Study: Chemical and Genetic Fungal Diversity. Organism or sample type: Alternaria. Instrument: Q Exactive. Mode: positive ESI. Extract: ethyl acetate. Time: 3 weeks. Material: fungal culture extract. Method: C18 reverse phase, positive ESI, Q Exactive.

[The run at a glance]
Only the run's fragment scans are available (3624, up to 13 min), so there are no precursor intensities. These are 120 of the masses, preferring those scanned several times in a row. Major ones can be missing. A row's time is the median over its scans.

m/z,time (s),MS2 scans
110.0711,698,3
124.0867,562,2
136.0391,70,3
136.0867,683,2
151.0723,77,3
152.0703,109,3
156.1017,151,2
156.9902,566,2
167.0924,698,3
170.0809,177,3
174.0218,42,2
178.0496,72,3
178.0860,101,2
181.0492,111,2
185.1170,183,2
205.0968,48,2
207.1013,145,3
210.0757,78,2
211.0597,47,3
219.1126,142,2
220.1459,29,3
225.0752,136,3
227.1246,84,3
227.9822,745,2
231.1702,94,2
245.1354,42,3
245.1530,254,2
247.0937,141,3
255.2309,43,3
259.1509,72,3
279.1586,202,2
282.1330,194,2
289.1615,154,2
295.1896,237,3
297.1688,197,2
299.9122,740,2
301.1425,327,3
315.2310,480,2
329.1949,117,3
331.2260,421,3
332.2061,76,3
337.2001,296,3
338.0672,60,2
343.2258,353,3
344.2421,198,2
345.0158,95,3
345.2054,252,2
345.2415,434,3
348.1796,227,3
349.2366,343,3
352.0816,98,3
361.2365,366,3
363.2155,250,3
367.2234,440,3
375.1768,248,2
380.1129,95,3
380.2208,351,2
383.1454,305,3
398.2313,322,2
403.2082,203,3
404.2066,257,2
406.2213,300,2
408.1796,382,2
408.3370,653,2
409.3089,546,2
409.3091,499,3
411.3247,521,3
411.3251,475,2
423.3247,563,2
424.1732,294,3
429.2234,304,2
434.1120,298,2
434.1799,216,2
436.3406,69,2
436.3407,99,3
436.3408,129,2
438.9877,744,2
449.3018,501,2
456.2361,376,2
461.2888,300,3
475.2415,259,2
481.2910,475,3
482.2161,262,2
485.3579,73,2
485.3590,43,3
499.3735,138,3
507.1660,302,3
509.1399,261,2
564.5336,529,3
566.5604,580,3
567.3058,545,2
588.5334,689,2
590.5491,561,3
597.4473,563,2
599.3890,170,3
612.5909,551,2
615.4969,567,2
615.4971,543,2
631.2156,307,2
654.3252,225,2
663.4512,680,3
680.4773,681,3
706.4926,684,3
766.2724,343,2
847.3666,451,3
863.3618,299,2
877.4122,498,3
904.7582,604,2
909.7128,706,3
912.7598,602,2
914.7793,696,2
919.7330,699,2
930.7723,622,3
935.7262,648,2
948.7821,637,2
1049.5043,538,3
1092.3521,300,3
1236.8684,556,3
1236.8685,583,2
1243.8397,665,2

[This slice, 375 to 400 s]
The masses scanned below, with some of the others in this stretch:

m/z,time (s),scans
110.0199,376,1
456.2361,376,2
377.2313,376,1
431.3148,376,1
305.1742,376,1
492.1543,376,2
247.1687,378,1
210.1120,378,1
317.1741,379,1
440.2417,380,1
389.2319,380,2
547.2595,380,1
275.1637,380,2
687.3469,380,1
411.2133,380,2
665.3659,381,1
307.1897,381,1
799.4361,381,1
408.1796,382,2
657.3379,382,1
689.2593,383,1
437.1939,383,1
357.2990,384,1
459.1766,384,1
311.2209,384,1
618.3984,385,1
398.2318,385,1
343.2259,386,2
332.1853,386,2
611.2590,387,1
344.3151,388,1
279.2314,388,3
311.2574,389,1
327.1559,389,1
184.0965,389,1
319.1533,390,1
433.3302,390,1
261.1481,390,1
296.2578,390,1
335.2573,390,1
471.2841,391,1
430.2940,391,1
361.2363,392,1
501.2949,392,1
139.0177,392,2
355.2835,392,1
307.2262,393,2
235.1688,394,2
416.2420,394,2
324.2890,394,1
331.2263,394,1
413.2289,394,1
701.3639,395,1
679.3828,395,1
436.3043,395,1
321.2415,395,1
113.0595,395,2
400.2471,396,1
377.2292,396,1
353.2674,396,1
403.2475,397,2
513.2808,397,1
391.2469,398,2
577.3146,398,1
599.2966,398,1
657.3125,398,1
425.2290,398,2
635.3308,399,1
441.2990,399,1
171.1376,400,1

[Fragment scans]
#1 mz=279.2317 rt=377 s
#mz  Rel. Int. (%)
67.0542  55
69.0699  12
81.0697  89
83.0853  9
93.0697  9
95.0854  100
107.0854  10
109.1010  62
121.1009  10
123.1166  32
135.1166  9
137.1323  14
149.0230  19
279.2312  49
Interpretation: The ion is C18H31O2+. Likely class: Fatty Acyls.
Assigned peaks:
m/z 67.0542 C5H7+
m/z 69.0699 C5H9+
m/z 81.0697 C6H9+ (loss of C12H22O2)
m/z 83.0853 C6H11+ (loss of C12H20O2)
m/z 93.0697 C7H9+ (loss of C11H22O2)
m/z 95.0854 C7H11+ (loss of C11H20O2)
m/z 107.0854 C8H11+ (loss of C10H20O2)
m/z 109.1010 C8H13+ (loss of C10H18O2)
m/z 121.1009 C9H13+ (loss of C9H18O2)
m/z 123.1166 C9H15+ (loss of C9H16O2)
m/z 135.1166 C10H15+ (loss of C8H16O2)
m/z 137.1323 C10H17+ (loss of C8H14O2)
m/z 279.2312 precursor

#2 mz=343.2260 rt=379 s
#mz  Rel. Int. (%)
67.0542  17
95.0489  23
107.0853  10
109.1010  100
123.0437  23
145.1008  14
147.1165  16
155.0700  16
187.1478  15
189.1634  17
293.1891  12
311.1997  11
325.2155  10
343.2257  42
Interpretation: The ion is C22H31O3+. Likely class: Prenol lipids.
Assigned peaks:
m/z 67.0542 C5H7+
m/z 95.0489 C6H7O+
m/z 107.0853 C8H11+
m/z 109.1010 C8H13+
m/z 123.0437 C7H7O2+
m/z 145.1008 C11H13+ (loss of C11H18O3)
m/z 147.1165 C11H15+ (loss of C11H16O3)
m/z 155.0700 C8H11O3+ (loss of C14H20)
m/z 187.1478 C14H19+ (loss of C8H12O3)
m/z 189.1634 C14H21+ (loss of C8H10O3)
m/z 293.1891 C21H25O+
m/z 311.1997 C21H27O2+ (loss of CH4O)
m/z 325.2155 C22H29O2+ (loss of H2O)
m/z 343.2257 precursor

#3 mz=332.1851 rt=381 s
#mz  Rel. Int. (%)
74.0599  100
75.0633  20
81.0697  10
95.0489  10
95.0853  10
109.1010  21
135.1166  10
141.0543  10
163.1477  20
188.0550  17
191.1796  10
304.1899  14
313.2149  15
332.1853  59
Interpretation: The ion is C19H26NO4+.
Assigned peaks:
m/z 74.0599 C3H8NO+
m/z 81.0697 C6H9+
m/z 95.0489 C6H7O+
m/z 95.0853 C7H11+
m/z 109.1010 C8H13+
m/z 135.1166 C10H15+ (loss of C9H11NO4)
m/z 141.0543 C7H9O3+ (loss of C12H17NO)
m/z 163.1477 C12H19+ (loss of C7H7NO4)
m/z 191.1796 C14H23+ (loss of C5H3NO4)
m/z 304.1899 C18H26NO3+ (loss of CO)
m/z 332.1853 precursor

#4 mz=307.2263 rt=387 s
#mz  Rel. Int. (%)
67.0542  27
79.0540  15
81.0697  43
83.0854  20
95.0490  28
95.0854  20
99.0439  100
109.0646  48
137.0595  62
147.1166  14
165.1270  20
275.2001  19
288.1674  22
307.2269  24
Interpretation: The ion is C19H31O3+.
Assigned peaks:
m/z 67.0542 C5H7+
m/z 79.0540 C6H7+
m/z 81.0697 C6H9+
m/z 83.0854 C6H11+
m/z 95.0490 C6H7O+
m/z 95.0854 C7H11+
m/z 99.0439 C5H7O2+
m/z 109.0646 C7H9O+ (loss of C12H22O2)
m/z 137.0595 C8H9O2+ (loss of C11H22O)
m/z 147.1166 C11H15+ (loss of C8H16O3)
m/z 165.1270 C11H17O+ (loss of C8H14O2)
m/z 275.2001 C18H27O2+ (loss of CH4O)
m/z 307.2269 precursor

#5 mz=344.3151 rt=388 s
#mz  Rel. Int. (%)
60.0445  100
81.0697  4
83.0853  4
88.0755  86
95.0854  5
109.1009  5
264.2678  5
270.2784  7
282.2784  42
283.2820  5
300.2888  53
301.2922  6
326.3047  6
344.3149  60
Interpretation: Likely formula C20H41NO3 ([M+H]+, ion C20H42NO3+).
Possible structures for C20H41NO3 [M+H]+ (probability):
4-(hydroxymethyl)-2-methyl-6-tetradecyl-1,3-oxazinan-5-ol, CCCCCCCCCCCCCCC1OC(C)NC(CO)C1O, p=39%
other, p=61%
Assigned peaks:
m/z 60.0445 C2H6NO+
m/z 83.0853 C6H11+
m/z 88.0755 C4H10NO+
m/z 95.0854 C7H11+
m/z 109.1009 C8H13+
m/z 264.2678 C18H34N+
m/z 270.2784 C17H36NO+ (loss of C3H6O2)
m/z 282.2784 C18H36NO+ (loss of C2H6O2)
m/z 300.2888 C18H38NO2+ (loss of C2H4O)
m/z 326.3047 C20H40NO2+ (loss of H2O)
m/z 344.3149 precursor

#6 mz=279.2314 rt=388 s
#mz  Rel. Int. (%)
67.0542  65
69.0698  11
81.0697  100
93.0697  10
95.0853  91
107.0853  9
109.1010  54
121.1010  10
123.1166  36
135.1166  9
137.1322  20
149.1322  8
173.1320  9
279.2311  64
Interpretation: The ion is C18H31O2+. Likely class: Fatty Acyls.
Assigned peaks:
m/z 67.0542 C5H7+
m/z 69.0698 C5H9+
m/z 81.0697 C6H9+ (loss of C12H22O2)
m/z 93.0697 C7H9+ (loss of C11H22O2)
m/z 95.0853 C7H11+ (loss of C11H20O2)
m/z 107.0853 C8H11+ (loss of C10H20O2)
m/z 109.1010 C8H13+ (loss of C10H18O2)
m/z 121.1010 C9H13+ (loss of C9H18O2)
m/z 123.1166 C9H15+ (loss of C9H16O2)
m/z 135.1166 C10H15+ (loss of C8H16O2)
m/z 137.1322 C10H17+ (loss of C8H14O2)
m/z 149.1322 C11H17+ (loss of C7H14O2)
m/z 279.2311 precursor

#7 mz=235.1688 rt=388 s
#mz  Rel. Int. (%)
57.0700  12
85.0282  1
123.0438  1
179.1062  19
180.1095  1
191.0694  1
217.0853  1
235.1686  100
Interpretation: [M+H]+ of C15H22O2, probably 3,5-Ditert-butyl-4-hydroxybenzaldehyde, CC(C)(C)c1cc(C=O)cc(C(C)(C)C)c1O.
Possible structures for C15H22O2 [M+H]+ (probability):
3,5-Ditert-butyl-4-hydroxybenzaldehyde, CC(C)(C)c1cc(C=O)cc(C(C)(C)C)c1O, p=88%
3,5-Di-tert-butylsalicylaldehyde, CC(C)(C)c1cc(C=O)c(O)c(C(C)(C)C)c1, p=6%
other, p=6%
Assigned peaks:
m/z 57.0700 C4H9+ (*C(C)(C)C)
m/z 85.0282 C4H5O2+ (loss of C11H18)
m/z 123.0438 C7H7O2+ (loss of C8H16)
m/z 179.1062 C11H15O2+ (*c1cc(C=O)cc(C(C)(C)C)c1O)
m/z 235.1686 precursor

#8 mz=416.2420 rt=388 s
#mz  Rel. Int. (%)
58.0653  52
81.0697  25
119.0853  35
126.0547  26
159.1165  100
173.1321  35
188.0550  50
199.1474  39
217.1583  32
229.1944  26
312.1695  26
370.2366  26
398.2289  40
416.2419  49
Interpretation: Likely formula C24H33NO5 ([M+H]+, ion C24H34NO5+).
Assigned peaks:
m/z 58.0653 C3H8N+
m/z 81.0697 C6H9+
m/z 119.0853 C9H11+
m/z 126.0547 C6H8NO2+
m/z 159.1165 C12H15+
m/z 173.1321 C13H17+
m/z 188.0550 C7H10NO5+
m/z 199.1474 C15H19+
m/z 217.1583 C15H21O+ (loss of C9H13NO4)
m/z 229.1944 C17H25+ (loss of C7H9NO5)
m/z 370.2366 C23H32NO3+ (loss of CH2O2)
m/z 416.2419 precursor

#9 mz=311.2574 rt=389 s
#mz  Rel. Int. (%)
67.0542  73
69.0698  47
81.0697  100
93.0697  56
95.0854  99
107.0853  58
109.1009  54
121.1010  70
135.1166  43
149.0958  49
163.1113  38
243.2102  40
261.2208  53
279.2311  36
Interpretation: The ion is C19H35O3+.
Assigned peaks:
m/z 67.0542 C5H7+
m/z 69.0698 C5H9+
m/z 81.0697 C6H9+
m/z 93.0697 C7H9+
m/z 95.0854 C7H11+
m/z 107.0853 C8H11+
m/z 109.1009 C8H13+
m/z 121.1010 C9H13+ (loss of C10H22O3)
m/z 135.1166 C10H15+ (loss of C9H20O3)
m/z 149.0958 C10H13O+
m/z 163.1113 C11H15O+
m/z 243.2102 C18H27+
m/z 261.2208 C18H29O+
m/z 279.2311 C18H31O2+ (loss of CH4O)

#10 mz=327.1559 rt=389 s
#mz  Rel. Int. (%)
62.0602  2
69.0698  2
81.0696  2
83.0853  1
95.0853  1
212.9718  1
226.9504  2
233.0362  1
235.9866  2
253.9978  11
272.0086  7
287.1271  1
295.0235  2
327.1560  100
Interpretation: Tentative composition C18H24NaO4+.

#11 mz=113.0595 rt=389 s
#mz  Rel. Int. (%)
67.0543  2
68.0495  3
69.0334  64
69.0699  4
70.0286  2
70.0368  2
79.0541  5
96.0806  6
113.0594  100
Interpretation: The ion is C6H9O2+. Possibly formed in the source.
Assigned peaks:
m/z 69.0334 C4H5O+ (loss of C2H4O)
m/z 69.0699 C5H9+ (loss of CO2)
m/z 113.0594 precursor

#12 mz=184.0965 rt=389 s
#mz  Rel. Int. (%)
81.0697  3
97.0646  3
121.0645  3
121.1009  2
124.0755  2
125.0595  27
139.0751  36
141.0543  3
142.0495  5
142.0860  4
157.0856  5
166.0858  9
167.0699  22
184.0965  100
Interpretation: Likely formula C9H13NO3 ([M+H]+, ion C9H14NO3+).
Possible structures for C9H13NO3 [M+H]+ (probability):
3-Aipta, CC(=O)C1=C(O)C(C(C)C)NC1=O, p=15%
other, p=85%
Assigned peaks:
m/z 81.0697 C6H9+ (loss of C3H5NO3)
m/z 97.0646 C6H9O+ (loss of C3H5NO2)
m/z 121.0645 C8H9O+ (loss of CH5NO2)
m/z 124.0755 C7H10NO+ (loss of C2H4O2)
m/z 125.0595 C7H9O2+ (loss of C2H5NO)
m/z 139.0751 C8H11O2+ (loss of CH3NO)
m/z 141.0543 C7H9O3+ (loss of C2H5N)
m/z 142.0495 C6H8NO3+ (loss of C3H6)
m/z 142.0860 C7H12NO2+ (loss of C2H2O)
m/z 157.0856 C8H13O3+ (loss of HCN)
m/z 166.0858 C9H12NO2+ (loss of H2O)
m/z 167.0699 C9H11O3+ (loss of NH3)
m/z 184.0965 precursor

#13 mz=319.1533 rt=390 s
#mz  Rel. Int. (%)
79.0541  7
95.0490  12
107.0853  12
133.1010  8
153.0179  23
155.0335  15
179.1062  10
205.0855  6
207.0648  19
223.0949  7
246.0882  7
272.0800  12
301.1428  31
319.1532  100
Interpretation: The ion is C18H23O5+.
Assigned peaks:
m/z 79.0541 C6H7+
m/z 95.0490 C6H7O+
m/z 107.0853 C8H11+
m/z 133.1010 C10H13+ (loss of C8H10O5)
m/z 153.0179 C7H5O4+ (loss of C11H18O)
m/z 155.0335 C7H7O4+ (loss of C11H16O)
m/z 179.1062 C11H15O2+ (loss of C7H8O3)
m/z 205.0855 C12H13O3+ (loss of C6H10O2)
m/z 207.0648 C11H11O4+ (loss of C7H12O)
m/z 246.0882 C14H14O4+•
m/z 301.1428 C18H21O4+ (loss of H2O)
m/z 319.1532 precursor

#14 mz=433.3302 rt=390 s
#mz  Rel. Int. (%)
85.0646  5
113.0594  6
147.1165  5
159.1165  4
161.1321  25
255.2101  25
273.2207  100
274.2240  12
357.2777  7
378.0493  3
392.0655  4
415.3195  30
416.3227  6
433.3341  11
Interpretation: Likely formula C27H44O4 ([M+H]+, ion C27H45O4+).
Assigned peaks:
m/z 85.0646 C5H9O+
m/z 113.0594 C6H9O2+
m/z 147.1165 C11H15+
m/z 161.1321 C12H17+
m/z 255.2101 C19H27+ (loss of C8H18O4)
m/z 273.2207 C19H29O+ (loss of C8H16O3)
m/z 357.2777 C24H37O2+ (loss of C3H8O2)
m/z 415.3195 C27H43O3+ (loss of H2O)
m/z 433.3341 precursor

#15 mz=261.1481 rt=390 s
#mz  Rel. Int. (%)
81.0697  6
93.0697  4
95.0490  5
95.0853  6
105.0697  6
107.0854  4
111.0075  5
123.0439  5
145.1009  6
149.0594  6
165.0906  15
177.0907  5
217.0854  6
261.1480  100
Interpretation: The ion is C16H21O3+.
Assigned peaks:
m/z 81.0697 C6H9+ (loss of C10H12O3)
m/z 93.0697 C7H9+ (loss of C9H12O3)
m/z 95.0490 C6H7O+ (loss of C10H14O2)
m/z 95.0853 C7H11+ (loss of C9H10O3)
m/z 105.0697 C8H9+ (loss of C8H12O3)
m/z 107.0854 C8H11+ (loss of C8H10O3)
m/z 111.0075 C5H3O3+ (loss of C11H18)
m/z 123.0439 C7H7O2+ (loss of C9H14O)
m/z 145.1009 C11H13+ (loss of C5H8O3)
m/z 149.0594 C9H9O2+ (loss of C7H12O)
m/z 165.0906 C10H13O2+ (loss of C6H8O)
m/z 177.0907 C11H13O2+ (loss of C5H8O)
m/z 217.0854 C13H13O3+ (loss of C3H8)
m/z 261.1480 precursor

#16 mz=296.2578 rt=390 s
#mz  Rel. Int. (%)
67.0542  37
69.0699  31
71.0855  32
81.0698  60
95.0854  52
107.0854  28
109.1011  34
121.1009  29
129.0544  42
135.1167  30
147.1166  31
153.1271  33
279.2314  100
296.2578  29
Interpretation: The ion is C18H34NO2+.
Assigned peaks:
m/z 67.0542 C5H7+
m/z 69.0699 C5H9+
m/z 71.0855 C5H11+
m/z 81.0698 C6H9+
m/z 95.0854 C7H11+
m/z 107.0854 C8H11+ (loss of C10H23NO2)
m/z 109.1011 C8H13+ (loss of C10H21NO2)
m/z 121.1009 C9H13+ (loss of C9H21NO2)
m/z 135.1167 C10H15+ (loss of C8H19NO2)
m/z 147.1166 C11H15+
m/z 153.1271 C10H17O+ (loss of C8H17NO)
m/z 279.2314 C18H31O2+ (loss of NH3)
m/z 296.2578 precursor

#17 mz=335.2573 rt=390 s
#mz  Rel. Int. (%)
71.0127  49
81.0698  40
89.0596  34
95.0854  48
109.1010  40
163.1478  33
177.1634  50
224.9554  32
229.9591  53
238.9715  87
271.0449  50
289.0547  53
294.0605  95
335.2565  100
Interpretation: Tentative composition C21H35O3+.
Assigned peaks:
m/z 71.0127 C3H3O2+
m/z 81.0698 C6H9+
m/z 95.0854 C7H11+
m/z 109.1010 C8H13+
m/z 163.1478 C12H19+ (loss of C9H16O3)
m/z 177.1634 C13H21+ (loss of C8H14O3)
m/z 335.2565 precursor

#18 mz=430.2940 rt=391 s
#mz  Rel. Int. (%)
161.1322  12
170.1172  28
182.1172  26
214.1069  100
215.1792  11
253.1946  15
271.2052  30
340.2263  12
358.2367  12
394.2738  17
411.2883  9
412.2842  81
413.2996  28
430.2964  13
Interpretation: C26H39NO4, [M+H]+: CCC(C)c1c(O)c(C(=O)C2C3C(C)CC(C)CC3C=CC2C2(C)OC2C)c(O)n1C or an isomer (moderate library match).
Assigned peaks:
m/z 161.1322 C12H17+
m/z 170.1172 C9H16NO2+
m/z 182.1172 C10H16NO2+
m/z 214.1069 C10H16NO4+
m/z 215.1792 C16H23+
m/z 340.2263 C22H30NO2+ (loss of C4H10O2)
m/z 358.2367 C22H32NO3+ (loss of C4H8O)
m/z 394.2738 C26H36NO2+ (loss of 2 H2O)
m/z 412.2842 C26H38NO3+ (loss of H2O)
m/z 430.2964 precursor

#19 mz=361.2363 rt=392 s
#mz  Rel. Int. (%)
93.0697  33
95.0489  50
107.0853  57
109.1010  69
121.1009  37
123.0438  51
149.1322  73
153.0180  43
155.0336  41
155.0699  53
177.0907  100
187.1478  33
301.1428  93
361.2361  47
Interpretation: Likely formula C22H32O4 ([M+H]+, ion C22H33O4+).
Possible structures for C22H32O4 [M+H]+ (probability):
COC1CCC2=C(CC3OC(C=C(C)CCC=C(C)C)CC3(C)O2)C1=O (in silico), p=5%
Guignardone Y, COC1CC(O)C2=C(CC3C(C(C)=CCC=C(C)C)CCC3(C)O2)C1=O, p=5%
COC1CCC(=O)C2=C1OC1(C)CC(C=C(C)CCC=C(C)C)OC1C2 (in silico), p=3%
other, p=87%
Assigned peaks:
m/z 93.0697 C7H9+
m/z 95.0489 C6H7O+
m/z 107.0853 C8H11+
m/z 109.1010 C8H13+
m/z 121.1009 C9H13+
m/z 123.0438 C7H7O2+
m/z 149.1322 C11H17+
m/z 153.0180 C7H5O4+
m/z 155.0336 C7H7O4+
m/z 155.0699 C8H11O3+
m/z 177.0907 C11H13O2+ (loss of C11H20O2)
m/z 187.1478 C14H19+ (loss of C8H14O4)
m/z 361.2361 precursor

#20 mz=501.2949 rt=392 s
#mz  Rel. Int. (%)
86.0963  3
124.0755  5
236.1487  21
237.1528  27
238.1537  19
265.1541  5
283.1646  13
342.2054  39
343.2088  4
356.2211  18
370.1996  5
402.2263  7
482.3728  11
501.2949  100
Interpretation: Tentative composition C28H41N2O6+.
Assigned peaks:
m/z 86.0963 C5H12N+
m/z 124.0755 C7H10NO+
m/z 236.1487 C10H22NO5+
m/z 265.1541 C14H21N2O3+
m/z 283.1646 C14H23N2O4+
m/z 342.2054 C21H28NO3+ (loss of C7H13NO3)
m/z 356.2211 C22H30NO3+ (loss of C6H11NO3)
m/z 370.1996 C22H28NO4+ (loss of C6H13NO2)
m/z 402.2263 C23H32NO5+ (loss of C5H9NO)
m/z 501.2949 precursor

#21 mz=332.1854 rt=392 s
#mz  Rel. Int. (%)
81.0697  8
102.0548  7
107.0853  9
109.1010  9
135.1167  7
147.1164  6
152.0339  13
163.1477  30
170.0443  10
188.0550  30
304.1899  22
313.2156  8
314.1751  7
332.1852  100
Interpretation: The ion is C19H26NO4+.
Assigned peaks:
m/z 81.0697 C6H9+
m/z 102.0548 C4H8NO2+
m/z 107.0853 C8H11+
m/z 109.1010 C8H13+
m/z 135.1167 C10H15+ (loss of C9H11NO4)
m/z 147.1164 C11H15+ (loss of C8H11NO4)
m/z 152.0339 C7H6NO3+ (loss of C12H20O)
m/z 163.1477 C12H19+ (loss of C7H7NO4)
m/z 170.0443 C7H8NO4+ (loss of C12H18)
m/z 304.1899 C18H26NO3+ (loss of CO)
m/z 314.1751 C19H24NO3+ (loss of H2O)
m/z 332.1852 precursor

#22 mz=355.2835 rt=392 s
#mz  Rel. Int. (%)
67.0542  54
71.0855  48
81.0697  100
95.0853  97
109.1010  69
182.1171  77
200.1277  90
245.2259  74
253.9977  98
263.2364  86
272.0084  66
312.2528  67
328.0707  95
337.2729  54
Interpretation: The ion is C21H39O4+.
Assigned peaks:
m/z 67.0542 C5H7+
m/z 71.0855 C5H11+
m/z 81.0697 C6H9+
m/z 95.0853 C7H11+
m/z 109.1010 C8H13+
m/z 245.2259 C18H29+
m/z 263.2364 C18H31O+ (loss of C3H8O3)
m/z 337.2729 C21H37O3+ (loss of H2O)

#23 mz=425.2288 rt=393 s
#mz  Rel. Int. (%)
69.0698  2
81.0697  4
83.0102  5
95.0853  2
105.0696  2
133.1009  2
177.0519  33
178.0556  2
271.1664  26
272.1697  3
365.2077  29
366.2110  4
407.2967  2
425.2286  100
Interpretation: Likely formula C24H34O5 ([M+Na]+, ion C24H34NaO5+).
Assigned peaks:
m/z 69.0698 C5H9+
m/z 81.0697 C6H9+
m/z 83.0102 C2H4NaO2+
m/z 95.0853 C7H11+
m/z 105.0696 C8H9+
m/z 133.1009 C10H13+
m/z 177.0519 C8H10NaO3+
m/z 271.1664 C16H24NaO2+ (loss of C8H10O3)
m/z 365.2077 C22H30NaO3+ (loss of C2H4O2)
m/z 425.2286 precursor

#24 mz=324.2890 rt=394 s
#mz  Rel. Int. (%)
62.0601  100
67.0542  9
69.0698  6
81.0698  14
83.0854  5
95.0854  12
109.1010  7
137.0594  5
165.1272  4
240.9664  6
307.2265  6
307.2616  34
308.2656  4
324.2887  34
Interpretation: Lipid NAE 18:2 (C20H37NO2, [M+H]+); chains and positions are not fixed.
Assigned peaks:
m/z 62.0601 C2H8NO+
m/z 67.0542 C5H7+
m/z 69.0698 C5H9+
m/z 81.0698 C6H9+
m/z 83.0854 C6H11+
m/z 95.0854 C7H11+
m/z 109.1010 C8H13+
m/z 137.0594 C8H9O2+
m/z 307.2616 C20H35O2+ (loss of NH3)
m/z 324.2887 precursor

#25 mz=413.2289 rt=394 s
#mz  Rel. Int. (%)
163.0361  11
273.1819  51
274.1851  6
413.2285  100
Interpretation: [M+Na]+ of C23H34O5; a weak lead is Tricycloalternarene D, CC(=O)COC(C)CCCC(C)C1=CCC2(C)OC3=C(CC12)C(=O)C(O)CC3 or something close to it.
Possible structures for C23H34O5 [M+Na]+ (probability):
Tricycloalternarene D, CC(=O)COC(C)CCCC(C)C1=CCC2(C)OC3=C(CC12)C(=O)C(O)CC3, p=42%
CC(=O)OCC(C)CCCC(C)C1=CCC2(C)OC3=C(CC12)C(=O)C(O)CC3, p=10%
other, p=48%
Assigned peaks:
m/z 163.0361 C7H8NaO3+
m/z 273.1819 C16H26NaO2+ (loss of C7H8O3)
m/z 413.2285 precursor

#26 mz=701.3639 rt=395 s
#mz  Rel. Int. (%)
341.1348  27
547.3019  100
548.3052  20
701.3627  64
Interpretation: Candidate ion formulas, none certain: C40H54NaO9+, score 0.38; C35H58O12P+, score 0.23.

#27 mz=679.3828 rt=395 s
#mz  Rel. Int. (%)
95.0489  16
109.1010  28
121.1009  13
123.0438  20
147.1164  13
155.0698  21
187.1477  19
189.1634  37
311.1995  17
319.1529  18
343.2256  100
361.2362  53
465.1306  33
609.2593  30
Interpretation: Tentative composition C40H55O9+.
Assigned peaks:
m/z 95.0489 C6H7O+
m/z 109.1010 C8H13+
m/z 121.1009 C9H13+
m/z 123.0438 C7H7O2+
m/z 147.1164 C11H15+
m/z 155.0698 C8H11O3+
m/z 187.1477 C14H19+
m/z 189.1634 C14H21+
m/z 311.1995 C21H27O2+
m/z 319.1529 C18H23O5+
m/z 343.2256 C22H31O3+
m/z 361.2362 C22H33O4+

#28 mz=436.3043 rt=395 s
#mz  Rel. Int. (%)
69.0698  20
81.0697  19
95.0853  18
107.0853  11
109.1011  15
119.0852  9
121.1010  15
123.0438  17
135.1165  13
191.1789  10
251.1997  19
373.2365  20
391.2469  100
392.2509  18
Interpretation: Likely formula C25H38O5 ([M+NH4]+, ion C25H42NO5+).
Assigned peaks:
m/z 69.0698 C5H9+
m/z 81.0697 C6H9+
m/z 95.0853 C7H11+
m/z 107.0853 C8H11+
m/z 109.1011 C8H13+
m/z 119.0852 C9H11+
m/z 121.1010 C9H13+
m/z 123.0438 C7H7O2+
m/z 135.1165 C10H15+
m/z 191.1789 C14H23+
m/z 251.1997 C16H27O2+ (loss of C9H15NO3)
m/z 373.2365 C23H33O4+
m/z 391.2469 C23H35O5+ (loss of C2H7N)

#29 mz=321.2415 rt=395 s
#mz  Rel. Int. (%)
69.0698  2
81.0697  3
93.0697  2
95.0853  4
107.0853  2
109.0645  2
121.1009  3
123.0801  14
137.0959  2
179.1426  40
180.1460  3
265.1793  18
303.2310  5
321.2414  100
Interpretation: Tentatively the lipid FA 20:4;O (C20H32O3, [M+H]+).
Assigned peaks:
m/z 69.0698 C5H9+
m/z 81.0697 C6H9+
m/z 93.0697 C7H9+
m/z 95.0853 C7H11+
m/z 107.0853 C8H11+
m/z 109.0645 C7H9O+
m/z 121.1009 C9H13+
m/z 123.0801 C8H11O+ (loss of C12H22O2)
m/z 137.0959 C9H13O+ (loss of C11H20O2)
m/z 179.1426 C12H19O+ (loss of C8H14O2)
m/z 265.1793 C16H25O3+ (loss of C4H8)
m/z 303.2310 C20H31O2+ (loss of H2O)
m/z 321.2414 precursor

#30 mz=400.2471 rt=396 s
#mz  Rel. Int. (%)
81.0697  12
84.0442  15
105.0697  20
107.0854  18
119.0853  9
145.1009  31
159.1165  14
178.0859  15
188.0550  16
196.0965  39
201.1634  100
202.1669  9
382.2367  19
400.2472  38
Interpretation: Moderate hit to Altersetin, CC=CC=CC1C=CC2CC(C)CCC2C1(C)C(O)=C1C(=O)C(C(C)O)N=C1O; C24H33NO4 as [M+H]+. The formula is firmer than the structure. Ambiguous: CC=CC=CC1C=CC2CC(C)CCC2C1(C)C(=O)c1c(O)[nH]c(C(C)O)c1O fits too. Class: Organoheterocyclic compounds / Pyrrolines.
Assigned peaks:
m/z 81.0697 C6H9+
m/z 84.0442 C4H6NO+
m/z 105.0697 C8H9+
m/z 107.0854 C8H11+
m/z 119.0853 C9H11+
m/z 145.1009 C11H13+
m/z 159.1165 C12H15+
m/z 178.0859 C10H12NO2+
m/z 196.0965 C10H14NO3+
m/z 201.1634 C15H21+ (loss of C9H13NO4)
m/z 382.2367 C24H32NO3+ (loss of H2O)
m/z 400.2472 precursor

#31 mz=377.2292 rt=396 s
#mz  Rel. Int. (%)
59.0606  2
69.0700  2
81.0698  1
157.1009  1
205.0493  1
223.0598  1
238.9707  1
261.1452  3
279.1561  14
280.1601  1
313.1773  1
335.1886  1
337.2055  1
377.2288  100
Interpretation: Likely formula C20H34O5 ([M+Na]+, ion C20H34NaO5+).
Possible structures for C20H34O5 [M+Na]+ (probability):
CCC1OC(=O)C(C)=CC(C)C(O)C(C)CCC(=O)C(C)C(O)C1C, p=7%
CCC1OC(=O)C(C)C(O)C(C)C(O)C(C)CCC(=O)C(C)=CC1C, p=6%
other, p=87%
Assigned peaks:
m/z 69.0700 C5H9+
m/z 81.0698 C6H9+
m/z 157.1009 C12H13+
m/z 261.1452 C14H22NaO3+ (loss of C6H12O2)
m/z 279.1561 C14H24NaO4+ (loss of C6H10O)
m/z 377.2288 precursor

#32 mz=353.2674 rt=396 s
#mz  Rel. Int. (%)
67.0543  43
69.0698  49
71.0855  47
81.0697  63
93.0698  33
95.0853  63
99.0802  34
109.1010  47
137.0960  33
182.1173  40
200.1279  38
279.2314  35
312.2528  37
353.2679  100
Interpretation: The ion is C21H37O4+.
Assigned peaks:
m/z 67.0543 C5H7+
m/z 69.0698 C5H9+
m/z 71.0855 C5H11+
m/z 81.0697 C6H9+
m/z 93.0698 C7H9+
m/z 95.0853 C7H11+
m/z 99.0802 C6H11O+
m/z 109.1010 C8H13+
m/z 137.0960 C9H13O+
m/z 279.2314 C18H31O2+ (loss of C3H6O2)
m/z 353.2679 precursor

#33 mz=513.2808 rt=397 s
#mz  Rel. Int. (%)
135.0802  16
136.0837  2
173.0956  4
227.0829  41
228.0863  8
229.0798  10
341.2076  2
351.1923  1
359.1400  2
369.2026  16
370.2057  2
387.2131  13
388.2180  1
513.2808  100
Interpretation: Likely formula C28H42O7 ([M+Na]+, ion C28H42NaO7+). This scan alone may not settle the call.
Assigned peaks:
m/z 135.0802 C9H11O+
m/z 173.0956 C12H13O+
m/z 341.2076 C20H30NaO3+ (loss of C8H12O4)
m/z 369.2026 C21H30NaO4+ (loss of C7H12O3)
m/z 387.2131 C21H32NaO5+ (loss of C7H10O2)
m/z 513.2808 precursor

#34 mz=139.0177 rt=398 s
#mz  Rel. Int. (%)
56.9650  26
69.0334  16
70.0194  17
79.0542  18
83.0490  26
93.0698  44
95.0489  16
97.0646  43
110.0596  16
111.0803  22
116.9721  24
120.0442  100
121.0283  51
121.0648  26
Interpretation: Likely calcium adduct ion: CaC4H7N2O+. This scan alone may not settle the call.

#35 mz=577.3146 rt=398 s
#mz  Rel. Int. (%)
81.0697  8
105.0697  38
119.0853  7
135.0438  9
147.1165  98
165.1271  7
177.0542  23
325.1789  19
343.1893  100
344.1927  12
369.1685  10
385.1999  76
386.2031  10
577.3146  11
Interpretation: Candidate ion formulas, none certain: C35H45O7+, score 0.75. If C35H45O7+: fragments: 385.1999 C23H29O5+, 369.1685 C22H25O5+, 343.1893 C21H27O4+, 325.1789 C21H25O3+, 177.0542 C10H9O3+, 165.1271 C11H17O+, 147.1165 C11H15+, 135.0438 C8H7O2+, 119.0853 C9H11+, 105.0697 C8H9+, 81.0697 C6H9+.

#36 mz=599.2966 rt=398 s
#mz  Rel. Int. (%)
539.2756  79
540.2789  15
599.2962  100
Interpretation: Tentative composition C35H44NaO7+.
Possible structures for C35H44O7 [M+Na]+ (probability):
COc1cc(CCC(CC(=O)CC2c3cc(OC)c(O)cc3C=CC3CC4(CCCC4)CCC32)OC(C)=O)ccc1O, p=13%
other, p=87%
Assigned peaks:
m/z 539.2756 C33H40NaO5+ (loss of C2H4O2)
m/z 599.2962 precursor

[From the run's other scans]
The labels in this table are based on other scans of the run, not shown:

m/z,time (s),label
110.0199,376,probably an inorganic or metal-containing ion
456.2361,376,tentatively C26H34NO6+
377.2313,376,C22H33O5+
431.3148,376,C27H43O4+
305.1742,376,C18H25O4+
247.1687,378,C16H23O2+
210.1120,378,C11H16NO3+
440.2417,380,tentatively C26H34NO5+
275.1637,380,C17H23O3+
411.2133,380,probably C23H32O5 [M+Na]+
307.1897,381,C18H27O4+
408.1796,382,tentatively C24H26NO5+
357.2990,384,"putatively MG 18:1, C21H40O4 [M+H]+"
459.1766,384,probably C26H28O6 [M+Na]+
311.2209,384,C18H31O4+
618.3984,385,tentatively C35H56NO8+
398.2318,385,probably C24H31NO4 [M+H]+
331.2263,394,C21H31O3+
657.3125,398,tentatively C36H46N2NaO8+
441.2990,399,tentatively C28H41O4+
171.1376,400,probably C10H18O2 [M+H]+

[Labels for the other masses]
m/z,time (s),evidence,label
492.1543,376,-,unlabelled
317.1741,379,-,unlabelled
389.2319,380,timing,probably [M+H]+ of the molecule that gives 411.2133 (C23H32O5)
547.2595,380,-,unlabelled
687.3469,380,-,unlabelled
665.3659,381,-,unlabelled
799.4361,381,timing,probably [2M+Na]+ of the molecule that gives 411.2133 (C23H32O5)
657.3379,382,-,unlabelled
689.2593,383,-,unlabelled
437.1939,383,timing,probably [M+H]+ of the molecule that gives 459.1766 (C26H28O6)
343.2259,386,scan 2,C22H31O3+
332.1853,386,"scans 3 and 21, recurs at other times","C19H26NO4+ (perhaps background, or a peak's tail)"
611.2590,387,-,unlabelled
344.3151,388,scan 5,probably C20H41NO3 [M+H]+
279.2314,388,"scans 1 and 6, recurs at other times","C18H31O2+ (perhaps background, or a peak's tail)"
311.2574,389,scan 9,C19H35O3+
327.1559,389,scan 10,tentatively C18H24NaO4+
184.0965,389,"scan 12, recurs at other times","probably C9H13NO3 [M+H]+ (perhaps background, or a peak's tail)"
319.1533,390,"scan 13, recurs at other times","C18H23O5+ (perhaps background, or a peak's tail)"
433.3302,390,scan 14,probably C27H44O4 [M+H]+
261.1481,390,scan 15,C16H21O3+
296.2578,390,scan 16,C18H34NO2+
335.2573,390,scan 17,tentatively C21H35O3+
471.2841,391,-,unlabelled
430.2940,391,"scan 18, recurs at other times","tentatively CCC(C)c1c(O)c(C(=O)C2C3C(C)CC(C)CC3C=CC2C2(C)OC2C)c(O)n1C or an isomer, C26H39NO4 [M+H]+ (perhaps background, or a peak's tail)"
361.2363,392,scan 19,probably C22H32O4 [M+H]+
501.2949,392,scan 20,tentatively C28H41N2O6+
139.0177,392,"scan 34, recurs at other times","probably a calcium adduct ion (perhaps background, or a peak's tail)"
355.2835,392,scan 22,C21H39O4+
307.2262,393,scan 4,C19H31O3+
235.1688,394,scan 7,"likely 3,5-Ditert-butyl-4-hydroxybenzaldehyde, C15H22O2 [M+H]+, usually a lab contaminant"
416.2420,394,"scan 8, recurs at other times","probably C24H33NO5 [M+H]+ (perhaps background, or a peak's tail)"
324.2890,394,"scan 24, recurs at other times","NAE 18:2, C20H37NO2 [M+H]+ (perhaps background, or a peak's tail)"
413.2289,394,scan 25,"tentatively Tricycloalternarene D or an isomer, C23H34O5 [M+Na]+"
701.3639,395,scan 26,unlabelled
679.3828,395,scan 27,tentatively C40H55O9+
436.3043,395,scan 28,probably C25H38O5 [M+NH4]+
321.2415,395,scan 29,"tentatively FA 20:4;O, C20H32O3 [M+H]+"
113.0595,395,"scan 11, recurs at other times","C6H9O2+ (perhaps background, or a peak's tail)"
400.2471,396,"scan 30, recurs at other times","tentatively Altersetin or an isomer, C24H33NO4 [M+H]+ (perhaps background, or a peak's tail)"
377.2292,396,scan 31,probably C20H34O5 [M+Na]+
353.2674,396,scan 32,C21H37O4+
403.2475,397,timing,probably [M+H]+ of the molecule that gives 425.2290 (C24H34O5)
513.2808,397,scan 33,probably C28H42O7 [M+Na]+
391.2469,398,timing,probably [M+H]+ of the molecule that gives 413.2289 (tentatively Tricycloalternarene D or an isomer)
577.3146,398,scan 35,unlabelled
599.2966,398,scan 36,tentatively C35H44NaO7+
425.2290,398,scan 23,probably C24H34O5 [M+Na]+
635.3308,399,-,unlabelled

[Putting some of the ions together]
- At 380 s, 3 masses probably come from one molecule, C23H32O5: 411.2133 [M+Na]+, 389.2319 [M+H]+ and 799.4361 [2M+Na]+.
- At 384 s, 2 masses probably come from one molecule, C26H28O6: 459.1766 [M+Na]+ and 437.1939 [M+H]+.
- At 394 s, 2 masses probably come from one molecule, tentatively Tricycloalternarene D or an isomer (C23H34O5): 413.2289 [M+Na]+ and 391.2469 [M+H]+.
- At 398 s, 2 masses probably come from one molecule, C24H34O5: 425.2290 [M+Na]+ and 403.2475 [M+H]+.